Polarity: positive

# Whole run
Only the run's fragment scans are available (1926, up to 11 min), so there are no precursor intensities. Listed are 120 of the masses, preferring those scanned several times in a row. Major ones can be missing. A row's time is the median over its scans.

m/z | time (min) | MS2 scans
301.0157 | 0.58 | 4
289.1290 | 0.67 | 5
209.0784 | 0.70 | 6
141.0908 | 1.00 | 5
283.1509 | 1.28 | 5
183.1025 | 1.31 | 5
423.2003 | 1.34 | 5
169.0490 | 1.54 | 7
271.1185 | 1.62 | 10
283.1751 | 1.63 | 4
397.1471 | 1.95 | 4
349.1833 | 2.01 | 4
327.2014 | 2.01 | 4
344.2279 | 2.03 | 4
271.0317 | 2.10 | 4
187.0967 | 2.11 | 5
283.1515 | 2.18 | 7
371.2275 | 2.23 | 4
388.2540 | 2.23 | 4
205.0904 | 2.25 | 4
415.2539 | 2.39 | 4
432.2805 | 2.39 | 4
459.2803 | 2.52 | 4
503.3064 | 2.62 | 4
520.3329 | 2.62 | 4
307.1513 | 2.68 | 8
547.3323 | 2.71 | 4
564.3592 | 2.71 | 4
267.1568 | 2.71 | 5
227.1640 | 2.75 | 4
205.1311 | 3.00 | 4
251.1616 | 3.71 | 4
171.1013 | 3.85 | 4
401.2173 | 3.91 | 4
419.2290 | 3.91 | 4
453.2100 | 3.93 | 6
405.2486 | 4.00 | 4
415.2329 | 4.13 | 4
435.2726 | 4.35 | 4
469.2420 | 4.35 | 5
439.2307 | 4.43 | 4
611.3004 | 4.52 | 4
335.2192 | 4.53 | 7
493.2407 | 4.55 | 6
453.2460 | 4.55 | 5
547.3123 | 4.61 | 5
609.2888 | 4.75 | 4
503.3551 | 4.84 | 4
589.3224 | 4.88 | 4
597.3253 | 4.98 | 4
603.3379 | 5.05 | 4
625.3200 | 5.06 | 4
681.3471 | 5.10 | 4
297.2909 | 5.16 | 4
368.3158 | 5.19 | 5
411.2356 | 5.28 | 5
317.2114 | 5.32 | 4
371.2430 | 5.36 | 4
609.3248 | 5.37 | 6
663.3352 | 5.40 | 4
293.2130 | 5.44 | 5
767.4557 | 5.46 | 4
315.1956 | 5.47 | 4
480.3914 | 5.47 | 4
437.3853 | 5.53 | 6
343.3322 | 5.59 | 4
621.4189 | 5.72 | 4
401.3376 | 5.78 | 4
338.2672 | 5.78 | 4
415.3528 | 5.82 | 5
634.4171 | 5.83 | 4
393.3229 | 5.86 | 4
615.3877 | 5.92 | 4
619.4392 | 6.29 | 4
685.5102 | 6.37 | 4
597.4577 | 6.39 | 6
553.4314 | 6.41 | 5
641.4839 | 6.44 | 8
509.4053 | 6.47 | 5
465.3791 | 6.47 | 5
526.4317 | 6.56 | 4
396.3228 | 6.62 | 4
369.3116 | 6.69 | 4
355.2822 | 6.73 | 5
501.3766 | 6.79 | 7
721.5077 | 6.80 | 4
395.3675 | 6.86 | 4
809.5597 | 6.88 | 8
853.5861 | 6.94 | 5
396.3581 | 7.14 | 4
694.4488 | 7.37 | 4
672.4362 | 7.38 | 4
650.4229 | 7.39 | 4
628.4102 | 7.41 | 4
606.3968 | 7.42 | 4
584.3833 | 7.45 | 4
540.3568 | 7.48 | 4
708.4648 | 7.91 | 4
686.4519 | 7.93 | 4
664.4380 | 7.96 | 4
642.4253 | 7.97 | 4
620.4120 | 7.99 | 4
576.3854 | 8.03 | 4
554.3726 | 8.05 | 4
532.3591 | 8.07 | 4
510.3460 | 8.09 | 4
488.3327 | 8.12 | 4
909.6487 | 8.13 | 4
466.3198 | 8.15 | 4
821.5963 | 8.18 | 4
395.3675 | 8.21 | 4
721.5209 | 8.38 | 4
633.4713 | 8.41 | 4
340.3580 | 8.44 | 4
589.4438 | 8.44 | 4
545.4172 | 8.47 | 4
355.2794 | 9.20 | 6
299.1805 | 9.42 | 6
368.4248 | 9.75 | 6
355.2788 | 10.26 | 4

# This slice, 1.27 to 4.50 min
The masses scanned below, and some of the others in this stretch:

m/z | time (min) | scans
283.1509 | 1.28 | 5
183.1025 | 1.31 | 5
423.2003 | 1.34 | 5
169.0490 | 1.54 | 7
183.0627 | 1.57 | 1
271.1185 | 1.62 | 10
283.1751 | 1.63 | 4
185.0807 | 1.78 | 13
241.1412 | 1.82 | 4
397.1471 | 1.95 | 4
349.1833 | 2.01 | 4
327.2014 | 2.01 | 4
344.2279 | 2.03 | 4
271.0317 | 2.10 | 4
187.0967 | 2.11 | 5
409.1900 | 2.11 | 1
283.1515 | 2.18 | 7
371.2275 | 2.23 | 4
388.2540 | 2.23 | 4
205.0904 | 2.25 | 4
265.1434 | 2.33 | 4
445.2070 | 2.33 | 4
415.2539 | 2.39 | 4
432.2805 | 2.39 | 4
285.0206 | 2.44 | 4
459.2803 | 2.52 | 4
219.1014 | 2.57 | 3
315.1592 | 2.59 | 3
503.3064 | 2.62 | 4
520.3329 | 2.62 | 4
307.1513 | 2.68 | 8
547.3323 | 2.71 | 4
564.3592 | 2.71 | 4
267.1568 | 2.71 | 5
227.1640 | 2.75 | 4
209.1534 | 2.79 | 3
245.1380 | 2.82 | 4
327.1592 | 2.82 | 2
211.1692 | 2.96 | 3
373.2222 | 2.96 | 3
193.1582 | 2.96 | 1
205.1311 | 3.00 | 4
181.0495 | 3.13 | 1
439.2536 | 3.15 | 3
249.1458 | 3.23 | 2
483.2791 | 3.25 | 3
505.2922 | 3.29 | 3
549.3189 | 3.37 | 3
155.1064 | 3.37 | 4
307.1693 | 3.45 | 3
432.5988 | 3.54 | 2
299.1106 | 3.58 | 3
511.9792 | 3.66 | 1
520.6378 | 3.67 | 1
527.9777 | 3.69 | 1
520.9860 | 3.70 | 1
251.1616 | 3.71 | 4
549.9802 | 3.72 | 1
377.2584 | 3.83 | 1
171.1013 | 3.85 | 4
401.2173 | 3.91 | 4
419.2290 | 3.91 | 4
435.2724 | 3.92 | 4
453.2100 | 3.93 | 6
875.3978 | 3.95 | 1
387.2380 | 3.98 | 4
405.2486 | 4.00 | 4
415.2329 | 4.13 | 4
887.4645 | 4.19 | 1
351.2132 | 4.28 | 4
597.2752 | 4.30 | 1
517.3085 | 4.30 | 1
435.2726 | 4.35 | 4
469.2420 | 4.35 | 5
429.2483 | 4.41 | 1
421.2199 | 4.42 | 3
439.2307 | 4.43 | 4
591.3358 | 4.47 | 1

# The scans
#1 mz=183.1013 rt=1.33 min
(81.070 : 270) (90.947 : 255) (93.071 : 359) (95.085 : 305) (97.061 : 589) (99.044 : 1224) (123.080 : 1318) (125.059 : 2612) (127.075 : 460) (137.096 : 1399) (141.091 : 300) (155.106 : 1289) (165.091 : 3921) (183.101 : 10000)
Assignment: Composition C10H15O3+; not identified further.
Peak formulas, by exact mass:
  m/z 81.070 C6H9+ loss of C4H6O3
  m/z 95.085 C7H11+ loss of C3H4O3
  m/z 99.044 C5H7O2+ loss of C5H8O
  m/z 123.080 C8H11O+ loss of C2H4O2
  m/z 125.059 C7H9O2+ loss of C3H6O
  m/z 127.075 C7H11O2+ loss of C3H4O
  m/z 137.096 C9H13O+ loss of CH2O2
  m/z 141.091 C8H13O2+ loss of C2H2O
  m/z 155.106 C9H15O2+ loss of CO
  m/z 165.091 C10H13O2+ loss of H2O
  m/z 183.101 C10H15O3+ (precursor)

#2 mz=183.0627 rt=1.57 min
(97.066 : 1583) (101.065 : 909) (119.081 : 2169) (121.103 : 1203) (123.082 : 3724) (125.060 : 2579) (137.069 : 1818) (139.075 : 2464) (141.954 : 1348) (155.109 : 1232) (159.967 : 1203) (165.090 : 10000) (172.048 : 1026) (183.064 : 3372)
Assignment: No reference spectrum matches. No formula scored well. Low-mass fragments fit 119.081 C4H11N2O2+.

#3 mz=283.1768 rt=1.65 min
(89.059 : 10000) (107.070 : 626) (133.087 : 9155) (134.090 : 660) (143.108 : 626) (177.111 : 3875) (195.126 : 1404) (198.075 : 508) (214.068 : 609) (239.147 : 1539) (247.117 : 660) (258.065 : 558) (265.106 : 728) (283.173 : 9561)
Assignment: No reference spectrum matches. No formula scored well. Low-mass fragments fit 107.070 C4H11O3+, 89.059 C4H9O2+. Often a marker: 89.059 (polyethylene glycol unit); isomers are possible.

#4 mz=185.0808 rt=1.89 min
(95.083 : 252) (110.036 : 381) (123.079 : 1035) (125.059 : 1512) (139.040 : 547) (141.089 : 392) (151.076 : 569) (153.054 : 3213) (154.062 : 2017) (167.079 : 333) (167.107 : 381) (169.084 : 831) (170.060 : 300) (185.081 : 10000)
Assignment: Composition C9H13O4+; not identified further. Possibly formed in the source.
Peak formulas, by exact mass:
  m/z 110.036 C6H6O2+•
  m/z 123.079 C8H11O+ loss of CH2O3
  m/z 125.059 C7H9O2+ loss of C2H4O2
  m/z 153.054 C8H9O3+ loss of CH4O
  m/z 154.062 C8H10O3+•
  m/z 185.081 C9H13O4+ (precursor)

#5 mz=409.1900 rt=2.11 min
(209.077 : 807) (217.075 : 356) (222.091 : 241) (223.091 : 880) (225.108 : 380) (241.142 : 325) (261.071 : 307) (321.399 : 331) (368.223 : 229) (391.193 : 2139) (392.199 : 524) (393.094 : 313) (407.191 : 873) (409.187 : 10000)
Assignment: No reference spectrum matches. No formula scored well.

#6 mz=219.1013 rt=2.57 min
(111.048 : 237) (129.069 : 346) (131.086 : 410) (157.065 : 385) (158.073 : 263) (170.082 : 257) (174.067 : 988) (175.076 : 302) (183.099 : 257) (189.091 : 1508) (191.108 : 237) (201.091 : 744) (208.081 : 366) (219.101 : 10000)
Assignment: Composition C13H15O3+; not identified further.
Chance of each structure for C13H14O3 [M+H]+:
  3,6-dimethoxytricyclo[6.2.1.02,7]undeca-2,4,6-trien-11-one, COc1ccc(OC)c2c1C1CCC2C1=O 0.07
  4,5-dimethoxytricyclo[6.2.1.02,7]undeca-2,4,6-trien-11-one, COc1cc2c(cc1OC)C1CCC2C1=O 0.04
  O=C1C2C3CC4C5C3C1C5C1(OCCO1)C42 0.03
  other 0.86
Peak formulas, by exact mass:
  m/z 129.069 C10H9+ loss of C3H6O3
  m/z 131.086 C10H11+ loss of C3H4O3
  m/z 157.065 C11H9O+ loss of C2H6O2
  m/z 158.073 C11H10O+•
  m/z 174.067 C11H10O2+•
  m/z 175.076 C11H11O2+ loss of C2H4O
  m/z 189.091 C12H13O2+ loss of CH2O
  m/z 201.091 C13H13O2+ loss of H2O
  m/z 219.101 C13H15O3+ (precursor)

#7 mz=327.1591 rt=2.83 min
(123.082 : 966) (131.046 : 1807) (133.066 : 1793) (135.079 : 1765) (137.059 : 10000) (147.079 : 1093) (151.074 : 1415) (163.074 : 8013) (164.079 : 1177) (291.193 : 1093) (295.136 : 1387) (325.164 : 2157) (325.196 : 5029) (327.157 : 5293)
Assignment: Composition C20H23O4+; not identified further.
Chance of each structure for C20H26O6 [M+H-2H2O]+:
  Secoisolariciresinol, COc1cc(CC(CO)C(CO)Cc2ccc(O)c(OC)c2)ccc1O 0.26
  other 0.74
Peak formulas, by exact mass:
  m/z 137.059 C8H9O2+ loss of C12H14O2
  m/z 151.074 C9H11O2+ loss of C11H12O2
  m/z 163.074 C10H11O2+ loss of C10H12O2
  m/z 327.157 C20H23O4+ (precursor)

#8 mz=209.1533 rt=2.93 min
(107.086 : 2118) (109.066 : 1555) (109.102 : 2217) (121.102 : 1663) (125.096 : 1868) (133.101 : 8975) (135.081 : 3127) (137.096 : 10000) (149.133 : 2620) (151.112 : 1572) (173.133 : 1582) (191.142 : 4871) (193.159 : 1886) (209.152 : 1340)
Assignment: Composition C13H21O2+; not identified further.
Peak formulas, by exact mass:
  m/z 107.086 C8H11+ loss of C5H10O2
  m/z 109.102 C8H13+ loss of C5H8O2
  m/z 125.096 C8H13O+ loss of C5H8O
  m/z 133.101 C10H13+ loss of C3H8O2
  m/z 135.081 C9H11O+ loss of C4H10O
  m/z 137.096 C9H13O+ loss of C4H8O
  m/z 151.112 C10H15O+ loss of C3H6O
  m/z 173.133 C13H17+ loss of 2 H2O
  m/z 191.142 C13H19O+ loss of H2O
  m/z 209.152 C13H21O2+ (precursor)

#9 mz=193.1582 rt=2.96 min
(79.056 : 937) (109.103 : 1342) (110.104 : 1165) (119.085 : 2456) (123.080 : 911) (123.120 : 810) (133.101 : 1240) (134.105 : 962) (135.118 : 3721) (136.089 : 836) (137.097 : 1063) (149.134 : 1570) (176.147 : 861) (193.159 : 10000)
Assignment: Ion formula probably C13H21O+.

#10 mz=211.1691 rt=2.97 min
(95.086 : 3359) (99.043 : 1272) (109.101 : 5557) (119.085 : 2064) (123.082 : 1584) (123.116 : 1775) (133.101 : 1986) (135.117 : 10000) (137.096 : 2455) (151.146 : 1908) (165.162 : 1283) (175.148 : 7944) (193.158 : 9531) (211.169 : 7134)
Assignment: Composition C13H23O2+; not identified further. Possibly formed in the source.
Peak formulas, by exact mass:
  m/z 95.086 C7H11+ loss of C6H12O2
  m/z 99.043 C5H7O2+ loss of C8H16
  m/z 109.101 C8H13+ loss of C5H10O2
  m/z 123.116 C9H15+ loss of C4H8O2
  m/z 133.101 C10H13+
  m/z 135.117 C10H15+ loss of C3H8O2
  m/z 137.096 C9H13O+ loss of C4H10O
  m/z 165.162 C12H21+ loss of CH2O2
  m/z 175.148 C13H19+ loss of 2 H2O
  m/z 193.158 C13H21O+ loss of H2O
  m/z 211.169 C13H23O2+ (precursor)

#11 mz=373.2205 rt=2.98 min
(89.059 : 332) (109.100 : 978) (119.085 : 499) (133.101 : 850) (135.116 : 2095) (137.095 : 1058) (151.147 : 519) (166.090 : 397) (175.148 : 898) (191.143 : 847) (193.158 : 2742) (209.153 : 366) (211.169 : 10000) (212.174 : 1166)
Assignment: Composition C19H33O7+; not identified further. Likely class: Fatty Acyls.
Peak formulas, by exact mass:
  m/z 109.100 C8H13+
  m/z 119.085 C9H11+
  m/z 133.101 C10H13+
  m/z 135.116 C10H15+
  m/z 137.095 C9H13O+
  m/z 151.147 C11H19+
  m/z 175.148 C13H19+ loss of C6H14O7
  m/z 191.143 C13H19O+ loss of C6H14O6
  m/z 193.158 C13H21O+ loss of C6H12O6
  m/z 211.169 C13H23O2+ loss of C6H10O5

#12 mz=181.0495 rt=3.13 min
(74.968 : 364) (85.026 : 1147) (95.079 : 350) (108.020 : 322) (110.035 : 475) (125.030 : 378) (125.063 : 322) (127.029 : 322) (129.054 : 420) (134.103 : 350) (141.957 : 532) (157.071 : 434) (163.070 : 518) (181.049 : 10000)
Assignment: Ion formula probably C9H9O4+. A better scan would help confirm this.

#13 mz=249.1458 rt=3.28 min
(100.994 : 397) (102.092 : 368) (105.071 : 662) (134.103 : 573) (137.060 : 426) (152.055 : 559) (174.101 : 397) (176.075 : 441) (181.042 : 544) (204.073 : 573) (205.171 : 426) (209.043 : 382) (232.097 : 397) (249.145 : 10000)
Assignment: Ion formula probably C13H22NaO3+.

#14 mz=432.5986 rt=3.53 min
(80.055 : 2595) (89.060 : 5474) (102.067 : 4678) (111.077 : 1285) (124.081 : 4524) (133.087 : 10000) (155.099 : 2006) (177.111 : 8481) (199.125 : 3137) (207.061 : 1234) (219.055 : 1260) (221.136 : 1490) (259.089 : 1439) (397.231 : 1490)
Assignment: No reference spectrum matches. No formula scored well. Low-mass fragments fit 89.060 C4H9O2+. Often a marker: 89.060 (polyethylene glycol unit); isomers are possible.

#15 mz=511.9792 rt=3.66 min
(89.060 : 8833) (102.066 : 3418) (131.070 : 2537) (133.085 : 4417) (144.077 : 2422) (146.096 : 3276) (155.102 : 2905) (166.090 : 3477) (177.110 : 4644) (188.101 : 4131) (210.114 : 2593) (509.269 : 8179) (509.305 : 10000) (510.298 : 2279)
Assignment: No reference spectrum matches. No formula scored well. Low-mass fragments fit 146.096 C10H12N+, 144.077 C5H10N3O2+, 89.060 C4H9O2+. Often a marker: 89.060 (polyethylene glycol unit); isomers are possible.

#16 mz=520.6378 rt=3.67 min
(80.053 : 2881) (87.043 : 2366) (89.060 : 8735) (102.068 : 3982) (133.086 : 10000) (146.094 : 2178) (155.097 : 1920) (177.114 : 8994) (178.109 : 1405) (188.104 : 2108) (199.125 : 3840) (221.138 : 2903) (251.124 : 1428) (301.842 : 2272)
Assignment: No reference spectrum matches. No formula scored well. Low-mass fragments fit 133.086 C6H13O3+, 89.060 C4H9O2+. Often a marker: 133.086 (polyethylene glycol unit), 89.060 (polyethylene glycol unit); isomers are possible.

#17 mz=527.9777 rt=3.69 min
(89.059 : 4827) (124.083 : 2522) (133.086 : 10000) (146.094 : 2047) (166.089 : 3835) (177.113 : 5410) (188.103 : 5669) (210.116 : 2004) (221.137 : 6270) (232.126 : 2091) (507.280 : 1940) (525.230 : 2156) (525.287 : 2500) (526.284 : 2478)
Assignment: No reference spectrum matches. No formula scored well. Low-mass fragments fit 133.086 C6H13O3+, 89.059 C4H9O2+. Often a marker: 133.086 (polyethylene glycol unit), 89.059 (polyethylene glycol unit); isomers are possible.

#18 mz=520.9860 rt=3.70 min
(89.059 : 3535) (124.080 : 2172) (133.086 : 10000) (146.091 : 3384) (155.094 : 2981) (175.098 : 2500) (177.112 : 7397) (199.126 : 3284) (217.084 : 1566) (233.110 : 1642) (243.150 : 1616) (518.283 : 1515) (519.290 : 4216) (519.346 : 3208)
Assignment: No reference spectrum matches. No formula scored well. Low-mass fragments fit 133.086 C6H13O3+, 89.059 C4H9O2+. Often a marker: 133.086 (polyethylene glycol unit), 89.059 (polyethylene glycol unit); isomers are possible.

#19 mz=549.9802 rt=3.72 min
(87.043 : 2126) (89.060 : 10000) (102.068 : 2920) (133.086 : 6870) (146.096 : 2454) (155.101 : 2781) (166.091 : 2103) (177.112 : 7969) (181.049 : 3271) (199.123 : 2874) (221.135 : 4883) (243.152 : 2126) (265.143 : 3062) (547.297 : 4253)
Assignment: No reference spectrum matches. No formula scored well. Low-mass fragments fit 146.096 C10H12N+, 89.060 C4H9O2+, 87.043 C4H7O2+. Often a marker: 89.060 (polyethylene glycol unit); isomers are possible.

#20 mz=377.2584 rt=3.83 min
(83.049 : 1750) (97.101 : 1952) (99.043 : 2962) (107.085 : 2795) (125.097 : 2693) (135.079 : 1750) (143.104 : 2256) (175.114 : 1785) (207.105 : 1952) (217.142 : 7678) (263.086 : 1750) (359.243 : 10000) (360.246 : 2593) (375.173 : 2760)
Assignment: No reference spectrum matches. No formula scored well. Low-mass fragments fit 107.085 C8H11+, 97.101 C7H13+, 83.049 C5H7O+.

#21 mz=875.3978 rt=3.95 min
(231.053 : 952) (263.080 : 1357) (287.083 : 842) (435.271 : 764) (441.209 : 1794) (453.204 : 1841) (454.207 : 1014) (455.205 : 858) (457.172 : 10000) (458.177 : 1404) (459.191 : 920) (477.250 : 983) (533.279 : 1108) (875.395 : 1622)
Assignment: Ion formula probably C50H60NaO12+.

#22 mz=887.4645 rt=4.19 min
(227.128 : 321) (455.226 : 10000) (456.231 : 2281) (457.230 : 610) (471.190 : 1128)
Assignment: Ion formula probably C42H72NaO18+.

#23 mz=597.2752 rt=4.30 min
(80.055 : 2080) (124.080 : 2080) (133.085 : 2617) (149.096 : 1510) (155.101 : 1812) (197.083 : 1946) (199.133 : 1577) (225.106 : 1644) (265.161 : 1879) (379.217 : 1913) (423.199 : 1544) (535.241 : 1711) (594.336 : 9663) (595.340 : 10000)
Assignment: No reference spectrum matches. No formula scored well. Low-mass fragments fit 149.096 C10H13O+.

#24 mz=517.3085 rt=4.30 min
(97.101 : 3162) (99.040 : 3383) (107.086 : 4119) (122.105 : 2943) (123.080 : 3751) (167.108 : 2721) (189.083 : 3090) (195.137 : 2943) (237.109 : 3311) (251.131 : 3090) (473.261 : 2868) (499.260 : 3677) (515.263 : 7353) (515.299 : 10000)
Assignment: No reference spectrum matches. No formula scored well. Low-mass fragments fit 123.080 C8H11O+, 107.086 C8H11+, 97.101 C7H13+.

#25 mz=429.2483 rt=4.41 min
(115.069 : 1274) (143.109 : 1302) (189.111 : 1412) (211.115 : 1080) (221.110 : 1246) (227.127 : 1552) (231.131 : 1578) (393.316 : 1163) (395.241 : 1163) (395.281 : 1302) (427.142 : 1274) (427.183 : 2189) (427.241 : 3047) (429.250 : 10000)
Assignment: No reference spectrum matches. No formula scored well.

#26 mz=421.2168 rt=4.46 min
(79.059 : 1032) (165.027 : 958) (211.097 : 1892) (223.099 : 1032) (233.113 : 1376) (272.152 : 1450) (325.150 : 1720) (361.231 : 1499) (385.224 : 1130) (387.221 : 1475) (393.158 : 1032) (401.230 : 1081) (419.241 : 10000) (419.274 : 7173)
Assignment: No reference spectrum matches. No formula scored well.

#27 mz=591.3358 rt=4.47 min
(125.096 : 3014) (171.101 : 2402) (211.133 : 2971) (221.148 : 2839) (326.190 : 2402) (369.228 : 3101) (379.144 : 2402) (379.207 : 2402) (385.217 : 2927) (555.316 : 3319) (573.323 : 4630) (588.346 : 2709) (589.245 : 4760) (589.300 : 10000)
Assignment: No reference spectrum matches. No formula scored well. Losses from the precursor: H2O to 573.323. Low-mass fragments fit 125.096 C8H13O+.

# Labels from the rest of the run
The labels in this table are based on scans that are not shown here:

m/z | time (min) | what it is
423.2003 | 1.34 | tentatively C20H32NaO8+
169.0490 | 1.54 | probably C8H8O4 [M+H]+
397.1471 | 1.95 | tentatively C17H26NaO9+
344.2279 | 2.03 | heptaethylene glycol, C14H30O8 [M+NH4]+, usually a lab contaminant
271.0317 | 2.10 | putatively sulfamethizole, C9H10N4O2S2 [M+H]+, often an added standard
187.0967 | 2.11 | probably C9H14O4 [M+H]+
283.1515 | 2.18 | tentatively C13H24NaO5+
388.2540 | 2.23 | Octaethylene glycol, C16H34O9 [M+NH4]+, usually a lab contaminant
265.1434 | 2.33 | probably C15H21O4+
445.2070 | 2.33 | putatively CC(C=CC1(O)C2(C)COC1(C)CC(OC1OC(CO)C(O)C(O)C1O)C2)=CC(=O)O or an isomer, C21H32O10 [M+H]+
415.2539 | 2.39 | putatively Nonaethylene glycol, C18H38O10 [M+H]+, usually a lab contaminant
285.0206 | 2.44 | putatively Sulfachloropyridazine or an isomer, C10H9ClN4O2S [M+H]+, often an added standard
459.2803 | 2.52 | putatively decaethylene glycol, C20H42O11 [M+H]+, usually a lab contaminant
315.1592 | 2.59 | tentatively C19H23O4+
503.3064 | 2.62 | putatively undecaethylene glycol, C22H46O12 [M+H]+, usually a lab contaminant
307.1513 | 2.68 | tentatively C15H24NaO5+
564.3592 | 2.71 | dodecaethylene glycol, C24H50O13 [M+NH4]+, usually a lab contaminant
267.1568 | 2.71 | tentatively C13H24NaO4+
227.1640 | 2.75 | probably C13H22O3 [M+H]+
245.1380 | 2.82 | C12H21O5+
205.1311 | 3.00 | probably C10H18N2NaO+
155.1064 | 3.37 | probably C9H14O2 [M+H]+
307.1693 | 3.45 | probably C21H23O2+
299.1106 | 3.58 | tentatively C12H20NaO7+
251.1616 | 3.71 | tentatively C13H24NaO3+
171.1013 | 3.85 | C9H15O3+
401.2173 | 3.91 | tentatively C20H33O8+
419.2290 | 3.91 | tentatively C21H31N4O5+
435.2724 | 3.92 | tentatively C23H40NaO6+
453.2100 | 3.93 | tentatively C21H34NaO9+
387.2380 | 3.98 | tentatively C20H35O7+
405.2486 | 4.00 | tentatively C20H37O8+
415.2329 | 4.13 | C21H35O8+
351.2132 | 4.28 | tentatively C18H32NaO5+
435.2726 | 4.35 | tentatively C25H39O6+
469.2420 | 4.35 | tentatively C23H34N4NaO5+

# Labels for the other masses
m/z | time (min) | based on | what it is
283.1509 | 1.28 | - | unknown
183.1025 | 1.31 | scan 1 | C10H15O3+
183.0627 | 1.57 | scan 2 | unknown
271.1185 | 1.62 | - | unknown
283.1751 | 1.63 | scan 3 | unknown
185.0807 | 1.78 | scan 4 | C9H13O4+
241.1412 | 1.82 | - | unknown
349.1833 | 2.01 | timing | probably [M+Na]+ of the molecule that gives 344.2279 (heptaethylene glycol), usually a lab contaminant
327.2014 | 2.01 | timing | probably [M+H]+ of the molecule that gives 344.2279 (heptaethylene glycol), usually a lab contaminant
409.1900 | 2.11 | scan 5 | unknown
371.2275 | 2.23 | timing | probably [M+H]+ of the molecule that gives 388.2540 (Octaethylene glycol), usually a lab contaminant
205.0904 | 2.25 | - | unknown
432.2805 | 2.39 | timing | probably [M+NH4]+ of the molecule that gives 415.2539 (putatively Nonaethylene glycol), usually a lab contaminant
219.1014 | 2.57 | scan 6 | C13H15O3+
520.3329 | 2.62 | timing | probably [M+NH4]+ of the molecule that gives 503.3064 (putatively undecaethylene glycol), usually a lab contaminant
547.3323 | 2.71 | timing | probably [M+H]+ of the molecule that gives 564.3592 (dodecaethylene glycol), usually a lab contaminant
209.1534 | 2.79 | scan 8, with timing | probably [M+H-H2O]+ of the molecule that gives 227.1640 (C13H22O3)
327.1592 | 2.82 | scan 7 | C20H23O4+
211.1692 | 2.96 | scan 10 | C13H23O2+
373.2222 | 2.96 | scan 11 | C19H33O7+
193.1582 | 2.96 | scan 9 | tentatively C13H21O+
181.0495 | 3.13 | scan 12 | tentatively C9H9O4+
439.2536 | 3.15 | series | likely an ethoxylated polymer, in a series with steps of C2H4O
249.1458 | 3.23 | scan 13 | tentatively C13H22NaO3+
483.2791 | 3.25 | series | likely an ethoxylated polymer, in a series with steps of C2H4O
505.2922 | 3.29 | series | likely an ethoxylated polymer, in a series with steps of C2H4O
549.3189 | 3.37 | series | likely an ethoxylated polymer, in a series with steps of C2H4O
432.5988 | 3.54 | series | likely an ethoxylated polymer, in a series with steps of C2H4O
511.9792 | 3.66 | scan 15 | unknown
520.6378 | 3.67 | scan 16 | unknown
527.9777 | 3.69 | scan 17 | unknown
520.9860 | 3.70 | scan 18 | unknown
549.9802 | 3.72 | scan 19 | unknown
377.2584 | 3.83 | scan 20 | unknown
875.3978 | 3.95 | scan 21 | tentatively C50H60NaO12+
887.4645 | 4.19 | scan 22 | tentatively C42H72NaO18+
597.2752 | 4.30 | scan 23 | unknown
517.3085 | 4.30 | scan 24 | unknown
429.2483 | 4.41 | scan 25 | unknown
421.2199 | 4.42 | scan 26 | unknown
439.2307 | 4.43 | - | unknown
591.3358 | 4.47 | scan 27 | unknown

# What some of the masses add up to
- At 2.03 min, 3 masses probably come from one molecule, heptaethylene glycol (C14H30O8), usually a lab contaminant: 344.2279 [M+NH4]+, 327.2014 [M+H]+ and 349.1833 [M+Na]+.
- At 2.23 min, 2 masses probably come from one molecule, Octaethylene glycol (C16H34O9), usually a lab contaminant: 388.2540 [M+NH4]+ and 371.2275 [M+H]+.
- At 2.39 min, 2 masses probably come from one molecule, putatively Nonaethylene glycol (C18H38O10), usually a lab contaminant: 415.2539 [M+H]+ and 432.2805 [M+NH4]+.
- At 2.62 min, 2 masses probably come from one molecule, putatively undecaethylene glycol (C22H46O12), usually a lab contaminant: 503.3064 [M+H]+ and 520.3329 [M+NH4]+.
- At 2.71 min, 2 masses probably come from one molecule, dodecaethylene glycol (C24H50O13), usually a lab contaminant: 564.3592 [M+NH4]+ and 547.3323 [M+H]+.
- At 2.75 min, 2 masses probably come from one molecule, C13H22O3: 227.1640 [M+H]+ and 209.1534 [M+H-H2O]+.